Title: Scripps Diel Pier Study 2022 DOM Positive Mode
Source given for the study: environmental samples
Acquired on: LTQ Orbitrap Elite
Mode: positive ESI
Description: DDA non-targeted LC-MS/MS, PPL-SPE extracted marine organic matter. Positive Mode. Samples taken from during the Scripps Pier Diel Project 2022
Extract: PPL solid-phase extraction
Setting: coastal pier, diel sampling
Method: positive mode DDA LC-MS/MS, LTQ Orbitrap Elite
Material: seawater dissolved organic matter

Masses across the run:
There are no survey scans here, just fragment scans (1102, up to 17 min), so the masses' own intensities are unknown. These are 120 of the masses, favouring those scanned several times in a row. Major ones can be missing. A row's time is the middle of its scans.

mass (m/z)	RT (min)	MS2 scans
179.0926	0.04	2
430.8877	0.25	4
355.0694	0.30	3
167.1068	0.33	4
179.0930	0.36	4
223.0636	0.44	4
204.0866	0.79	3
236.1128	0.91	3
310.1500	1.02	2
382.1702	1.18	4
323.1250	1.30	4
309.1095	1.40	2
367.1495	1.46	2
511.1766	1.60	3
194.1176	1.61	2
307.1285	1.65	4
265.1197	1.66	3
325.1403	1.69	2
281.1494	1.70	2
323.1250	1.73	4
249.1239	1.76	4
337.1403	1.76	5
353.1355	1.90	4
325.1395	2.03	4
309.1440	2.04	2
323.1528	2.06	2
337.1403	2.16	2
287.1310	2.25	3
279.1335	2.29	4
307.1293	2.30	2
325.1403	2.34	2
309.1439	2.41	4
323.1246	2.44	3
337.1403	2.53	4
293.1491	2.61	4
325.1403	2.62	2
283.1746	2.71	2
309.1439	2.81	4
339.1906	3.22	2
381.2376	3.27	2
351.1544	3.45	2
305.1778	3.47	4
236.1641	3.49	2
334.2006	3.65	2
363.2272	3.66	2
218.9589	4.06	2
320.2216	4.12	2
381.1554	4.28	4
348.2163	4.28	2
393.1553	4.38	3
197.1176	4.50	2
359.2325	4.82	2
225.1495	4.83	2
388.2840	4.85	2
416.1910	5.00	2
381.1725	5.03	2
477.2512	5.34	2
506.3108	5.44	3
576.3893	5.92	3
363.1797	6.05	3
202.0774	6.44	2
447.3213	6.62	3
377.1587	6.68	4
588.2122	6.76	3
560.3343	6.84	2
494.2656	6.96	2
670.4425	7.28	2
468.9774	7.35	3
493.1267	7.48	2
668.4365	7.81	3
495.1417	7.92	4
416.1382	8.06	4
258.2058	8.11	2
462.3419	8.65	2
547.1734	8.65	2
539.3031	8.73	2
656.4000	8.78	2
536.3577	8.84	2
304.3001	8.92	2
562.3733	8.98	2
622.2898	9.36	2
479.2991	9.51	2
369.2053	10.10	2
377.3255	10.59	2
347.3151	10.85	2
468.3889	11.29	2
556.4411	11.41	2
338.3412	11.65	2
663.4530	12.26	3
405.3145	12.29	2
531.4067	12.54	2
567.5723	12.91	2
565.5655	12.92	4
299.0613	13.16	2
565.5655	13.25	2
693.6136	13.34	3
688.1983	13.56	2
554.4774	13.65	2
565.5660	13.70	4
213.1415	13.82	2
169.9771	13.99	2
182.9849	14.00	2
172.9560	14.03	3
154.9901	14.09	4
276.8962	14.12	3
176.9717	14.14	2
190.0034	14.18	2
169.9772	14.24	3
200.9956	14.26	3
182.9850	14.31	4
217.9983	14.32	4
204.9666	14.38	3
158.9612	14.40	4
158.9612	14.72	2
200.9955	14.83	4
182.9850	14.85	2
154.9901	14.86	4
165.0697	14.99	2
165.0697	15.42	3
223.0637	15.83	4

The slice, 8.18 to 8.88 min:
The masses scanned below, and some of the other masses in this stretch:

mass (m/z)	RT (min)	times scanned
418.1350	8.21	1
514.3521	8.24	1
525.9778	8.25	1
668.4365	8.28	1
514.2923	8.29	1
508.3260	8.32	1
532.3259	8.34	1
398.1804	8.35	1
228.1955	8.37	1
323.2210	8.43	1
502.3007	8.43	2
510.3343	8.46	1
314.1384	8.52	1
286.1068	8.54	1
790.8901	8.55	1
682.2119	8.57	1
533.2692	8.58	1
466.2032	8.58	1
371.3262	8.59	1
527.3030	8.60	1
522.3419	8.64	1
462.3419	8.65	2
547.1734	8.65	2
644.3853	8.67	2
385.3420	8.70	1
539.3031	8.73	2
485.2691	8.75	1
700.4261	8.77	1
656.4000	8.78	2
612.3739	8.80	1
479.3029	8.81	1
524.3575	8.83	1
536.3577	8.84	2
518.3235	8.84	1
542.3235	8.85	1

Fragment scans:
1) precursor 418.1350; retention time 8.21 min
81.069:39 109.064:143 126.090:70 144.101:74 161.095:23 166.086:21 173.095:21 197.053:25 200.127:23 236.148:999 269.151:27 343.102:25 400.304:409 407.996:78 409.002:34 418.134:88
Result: By mass alone: 126.090 C7H12NO+, 109.064 C7H9O+.

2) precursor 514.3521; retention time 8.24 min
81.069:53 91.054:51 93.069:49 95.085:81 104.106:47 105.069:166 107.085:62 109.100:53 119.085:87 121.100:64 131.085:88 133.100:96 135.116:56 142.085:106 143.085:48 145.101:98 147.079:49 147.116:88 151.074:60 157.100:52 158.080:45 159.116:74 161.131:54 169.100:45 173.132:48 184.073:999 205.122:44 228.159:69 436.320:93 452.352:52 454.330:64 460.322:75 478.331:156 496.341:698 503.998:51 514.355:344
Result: Level 4: C31H48NO5+.
Peak assignments: 81.069: C6H9+; 91.054: C7H7+; 93.069: C7H9+; 95.085: C7H11+; 104.106: C5H14NO+; 105.069: C8H9+; 107.085: C8H11+; 109.100: C8H13+; 119.085: C9H11+; 121.100: C9H13+; 131.085: C10H11+; 133.100: C10H13+; 135.116: C10H15+; 142.085: C7H12NO2+; 143.085: C11H11+; 145.101: C11H13+; 147.079: C10H11O+; 147.116: C11H15+; 151.074: C9H11O2+; 157.100: C12H13+; 158.080: C7H12NO3+; 159.116: C12H15+; 161.131: C12H17+; 169.100: C13H13+; 173.132: C13H17+; 205.122: C13H17O2+; 228.159: C12H22NO3+; 436.320: C29H42NO2+ (C2H6O3 lost); 454.330: C29H44NO3+ (C2H4O2 lost); 478.331: C31H44NO3+ (2 H2O lost); 496.341: C31H46NO4+ (H2O lost); 514.355: C31H48NO5+ precursor

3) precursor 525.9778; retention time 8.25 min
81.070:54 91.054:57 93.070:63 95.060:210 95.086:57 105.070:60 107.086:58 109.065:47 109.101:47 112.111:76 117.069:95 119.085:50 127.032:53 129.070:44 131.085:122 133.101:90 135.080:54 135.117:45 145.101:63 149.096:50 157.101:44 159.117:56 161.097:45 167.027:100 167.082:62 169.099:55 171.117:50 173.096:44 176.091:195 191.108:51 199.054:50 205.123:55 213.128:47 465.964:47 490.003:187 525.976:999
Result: By mass alone: 135.080 C9H11O+, 133.101 C10H13+, 131.085 C10H11+, 119.085 C9H11+, 117.069 C9H9+, 112.111 C7H14N+, 109.101 C8H13+, 109.065 C7H9O+, 105.070 C8H9+, 95.060 C5H7N2+, 93.070 C7H9+, 91.054 C7H7+, 81.070 C6H9+. Commonly read as 91.054 (benzyl or tropylium), though other structures fit.

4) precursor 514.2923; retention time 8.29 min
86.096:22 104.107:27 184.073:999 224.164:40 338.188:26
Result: LPC 18:5, C26H44NO7P, [M+H]+; lysophosphatidylcholine by its class-specific fragments.
Peak assignments: 184.073: C5H15NO4P+; 224.164: C13H22NO2+

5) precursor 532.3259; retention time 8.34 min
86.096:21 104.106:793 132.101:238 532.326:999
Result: Candidate ion formulas, none certain: C30H46NO7+ 0.76. Under C30H46NO7+: assigned product ions: 132.101 C6H14NO2+, 104.106 C5H14NO+.

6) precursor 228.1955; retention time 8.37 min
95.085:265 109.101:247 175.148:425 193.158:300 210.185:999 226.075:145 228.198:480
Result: Ion C13H26NO2+, likely [M+H]+ of C13H25NO2; structure open.
Peak assignments: 95.085: C7H11+; 109.101: C8H13+; 175.148: C13H19+ (2 H2O + NH3 lost); 193.158: C13H21O+ (H2O + NH3 lost); 210.185: C13H24NO+ (H2O lost)
Structure candidates for C13H25NO2 [M+H]+, most likely first: 13-aminotridec-8-enoic acid, NCCCCC=CCCCCCCC(=O)O 0.45; other 0.55

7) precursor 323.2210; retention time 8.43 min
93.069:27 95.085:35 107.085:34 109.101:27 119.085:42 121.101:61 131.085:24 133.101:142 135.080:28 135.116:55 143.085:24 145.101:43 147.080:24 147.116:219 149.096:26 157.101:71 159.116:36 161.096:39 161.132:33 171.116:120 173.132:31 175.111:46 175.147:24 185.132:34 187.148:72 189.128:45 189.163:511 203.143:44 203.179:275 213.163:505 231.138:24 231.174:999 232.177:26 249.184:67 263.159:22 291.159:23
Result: The ion is C19H31O4+.
Peak assignments: 119.085: C9H11+; 121.101: C9H13+; 133.101: C10H13+; 135.116: C10H15+; 145.101: C11H13+; 147.116: C11H15+; 157.101: C12H13+; 171.116: C13H15+; 175.111: C12H15O+; 187.148: C14H19+; 189.163: C14H21+; 203.143: C14H19O+; 203.179: C15H23+; 213.163: C16H21+; 231.174: C16H23O+ (C3H8O3 lost); 249.184: C16H25O2+ (C3H6O2 lost)

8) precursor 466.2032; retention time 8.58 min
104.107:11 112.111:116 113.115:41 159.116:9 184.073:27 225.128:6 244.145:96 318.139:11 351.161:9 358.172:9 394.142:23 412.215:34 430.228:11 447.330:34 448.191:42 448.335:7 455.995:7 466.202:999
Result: Mass differences fit H2O to 448.191. By mass alone: 159.116 C12H15+, 112.111 C7H14N+, 104.107 C5H14NO+.

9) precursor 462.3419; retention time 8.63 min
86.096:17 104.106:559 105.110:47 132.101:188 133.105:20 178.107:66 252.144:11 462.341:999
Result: Tentatively LDGCC 14:0, CCCCCCCCCCCCCC(=O)OCC(O)COC(OCC[N+](C)(C)C)C(=O)[O-] or a related isomer (C24H47NO7, [M+H]+).
Peak assignments: 104.106: C5H14NO+; 132.101: C6H14NO2+; 178.107: C7H16NO4+; 462.341: C24H48NO7+ precursor

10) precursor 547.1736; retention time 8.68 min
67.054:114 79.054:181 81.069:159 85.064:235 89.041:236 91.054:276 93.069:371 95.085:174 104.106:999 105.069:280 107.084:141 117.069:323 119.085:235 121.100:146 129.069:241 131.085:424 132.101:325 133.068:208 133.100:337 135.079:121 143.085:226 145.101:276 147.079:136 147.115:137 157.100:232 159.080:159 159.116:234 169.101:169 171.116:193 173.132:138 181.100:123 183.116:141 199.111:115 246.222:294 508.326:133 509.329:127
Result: Candidate ion formulas, none certain: C26H31N2O9S+ 0.43. By mass alone: 173.132 C13H17+, 171.116 C13H15+, 169.101 C13H13+, 159.116 C12H15+, 159.080 C11H11O+, 157.100 C12H13+, 145.101 C11H13+, 143.085 C11H11+, 133.100 C10H13+, 132.101 C6H14NO2+, 131.085 C10H11+, 129.069 C10H9+, 119.085 C9H11+, 117.069 C9H9+, 105.069 C8H9+, 104.106 C5H14NO+, 95.085 C7H11+, 93.069 C7H9+, 91.054 C7H7+, 85.064 C5H9O+, 81.069 C6H9+, 79.054 C6H7+, 67.054 C5H7+. Commonly read as 104.106 (choline), 91.054 (benzyl or tropylium), though other structures fit.

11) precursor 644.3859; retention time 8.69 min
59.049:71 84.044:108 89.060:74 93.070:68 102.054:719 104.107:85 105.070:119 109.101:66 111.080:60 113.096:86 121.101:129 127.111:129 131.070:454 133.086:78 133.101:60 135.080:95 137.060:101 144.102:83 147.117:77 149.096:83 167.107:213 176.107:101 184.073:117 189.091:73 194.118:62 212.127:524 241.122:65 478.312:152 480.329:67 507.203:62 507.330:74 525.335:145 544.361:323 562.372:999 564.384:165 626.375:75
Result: Candidate ion formulas, none certain: C33H55N3NaO8+ 0.73. Top candidate: [M+Na]+ of C33H55N3O8. Under C33H55N3NaO8+: peaks explained: 626.375 C33H53N3NaO7+, 562.372 C32H52NO7+, 544.361 C32H50NO6+, 507.330 C29H47O7+, 478.312 C25H45NNaO6+, 241.122 C16H17O2+, 212.127 C11H18NO3+, 194.118 C11H16NO2+, 176.107 C11H14NO+, 167.107 C10H15O2+, 149.096 C10H13O+, 147.117 C11H15+, 144.102 C7H14NO2+, 137.060 C8H9O2+, 135.080 C9H11O+, 133.101 C10H13+, 131.070 C6H11O3+, 127.111 C8H15O+, 121.101 C9H13+, 113.096 C7H13O+, 111.080 C7H11O+, 109.101 C8H13+, 105.070 C8H9+, 104.107 C5H14NO+, 102.054 C4H8NO2+, 93.070 C7H9+, 84.044 C4H6NO+, 59.049 C3H7O+.

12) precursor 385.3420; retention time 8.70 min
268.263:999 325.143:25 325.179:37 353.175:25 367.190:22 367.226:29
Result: The ion is C22H45N2O3+.
Peak assignments: 268.263: C17H34NO+
Structure candidates for C22H45N2O3 [M]+, most likely first: CCCCCCCCCCCCCC(=O)NCCC[N+](C)(C)CC(=O)OC 0.10; other 0.90

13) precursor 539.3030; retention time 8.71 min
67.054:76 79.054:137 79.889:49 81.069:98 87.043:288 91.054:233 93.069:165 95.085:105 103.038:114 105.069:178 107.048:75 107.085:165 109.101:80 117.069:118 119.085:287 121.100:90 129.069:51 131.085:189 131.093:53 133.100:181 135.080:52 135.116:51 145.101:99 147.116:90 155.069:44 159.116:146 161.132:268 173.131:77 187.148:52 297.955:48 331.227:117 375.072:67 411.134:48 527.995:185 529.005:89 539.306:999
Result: By mass alone: 161.132 C12H17+, 159.116 C12H15+, 145.101 C11H13+, 135.116 C10H15+, 135.080 C9H11O+, 133.100 C10H13+, 131.085 C10H11+, 129.069 C10H9+, 119.085 C9H11+, 109.101 C8H13+, 107.085 C8H11+, 107.048 C7H7O+, 105.069 C8H9+, 103.038 C4H7O3+, 95.085 C7H11+, 93.069 C7H9+, 91.054 C7H7+, 87.043 C4H7O2+, 81.069 C6H9+, 79.054 C6H7+, 67.054 C5H7+. Commonly read as 91.054 (benzyl or tropylium), though other structures fit.

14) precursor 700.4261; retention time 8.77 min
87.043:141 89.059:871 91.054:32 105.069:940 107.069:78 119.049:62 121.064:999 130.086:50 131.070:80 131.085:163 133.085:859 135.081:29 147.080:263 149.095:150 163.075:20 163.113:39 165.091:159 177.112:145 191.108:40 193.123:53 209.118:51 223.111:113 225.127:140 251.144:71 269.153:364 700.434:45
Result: Ion C36H62NO12+, likely [M+NH4]+ of C36H58O12; structure open.
Peak assignments: 87.043: C4H7O2+; 89.059: C4H9O2+; 105.069: C8H9+; 107.069: C4H11O3+; 119.049: C8H7O+; 121.064: C8H9O+; 131.070: C6H11O3+; 131.085: C10H11+; 133.085: C6H13O3+; 147.080: C10H11O+; 149.095: C10H13O+; 165.091: C10H13O2+; 177.112: C8H17O4+; 223.111: C16H15O+; 225.127: C16H17O+; 269.153: C18H21O2+

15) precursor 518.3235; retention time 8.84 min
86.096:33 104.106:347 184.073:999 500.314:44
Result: LPC 18:3, C26H48NO7P, [M+H]+; lysophosphatidylcholine by its class-specific fragments. The chain is known only by its carbons and double bonds.
Peak assignments: 104.106: C5H14NO+; 184.073: C5H15NO4P+

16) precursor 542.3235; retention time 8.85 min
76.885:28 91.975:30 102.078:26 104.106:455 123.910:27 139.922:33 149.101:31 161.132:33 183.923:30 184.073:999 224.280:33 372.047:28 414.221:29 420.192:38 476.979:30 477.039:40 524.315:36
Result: lysophosphatidylcholine; LPC 20:5; C28H48NO7P; [M+H]+.
Peak assignments: 104.106: C5H14NO+; 184.073: C5H15NO4P+

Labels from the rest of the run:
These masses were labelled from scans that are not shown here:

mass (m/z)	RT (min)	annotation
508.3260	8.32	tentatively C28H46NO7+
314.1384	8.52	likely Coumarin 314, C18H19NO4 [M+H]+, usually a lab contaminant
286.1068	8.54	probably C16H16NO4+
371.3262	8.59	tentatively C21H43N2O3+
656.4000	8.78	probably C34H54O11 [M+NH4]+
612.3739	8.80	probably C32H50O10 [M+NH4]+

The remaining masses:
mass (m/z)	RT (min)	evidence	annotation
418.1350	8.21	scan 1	unknown
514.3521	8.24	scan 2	C31H48NO5+
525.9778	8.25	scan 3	unknown
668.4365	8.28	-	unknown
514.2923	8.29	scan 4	LPC 18:5, C26H44NO7P [M+H]+
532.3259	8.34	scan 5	unknown
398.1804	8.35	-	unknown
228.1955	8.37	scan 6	probably C13H25NO2 [M+H]+
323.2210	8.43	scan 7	C19H31O4+
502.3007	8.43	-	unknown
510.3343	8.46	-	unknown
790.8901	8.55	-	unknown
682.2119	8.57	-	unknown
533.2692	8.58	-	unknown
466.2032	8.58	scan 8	unknown
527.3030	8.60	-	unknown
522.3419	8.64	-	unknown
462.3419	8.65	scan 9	tentatively LDGCC 14:0 or an isomer, C24H47NO7 [M+H]+
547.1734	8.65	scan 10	unknown
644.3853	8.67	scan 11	unknown
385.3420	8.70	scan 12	C22H45N2O3+
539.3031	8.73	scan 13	unknown
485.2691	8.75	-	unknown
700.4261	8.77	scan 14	probably C36H58O12 [M+NH4]+
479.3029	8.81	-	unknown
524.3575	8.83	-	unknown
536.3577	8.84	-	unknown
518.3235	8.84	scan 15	LPC 18:3, C26H48NO7P [M+H]+
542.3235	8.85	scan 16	LPC 20:5, C28H48NO7P [M+H]+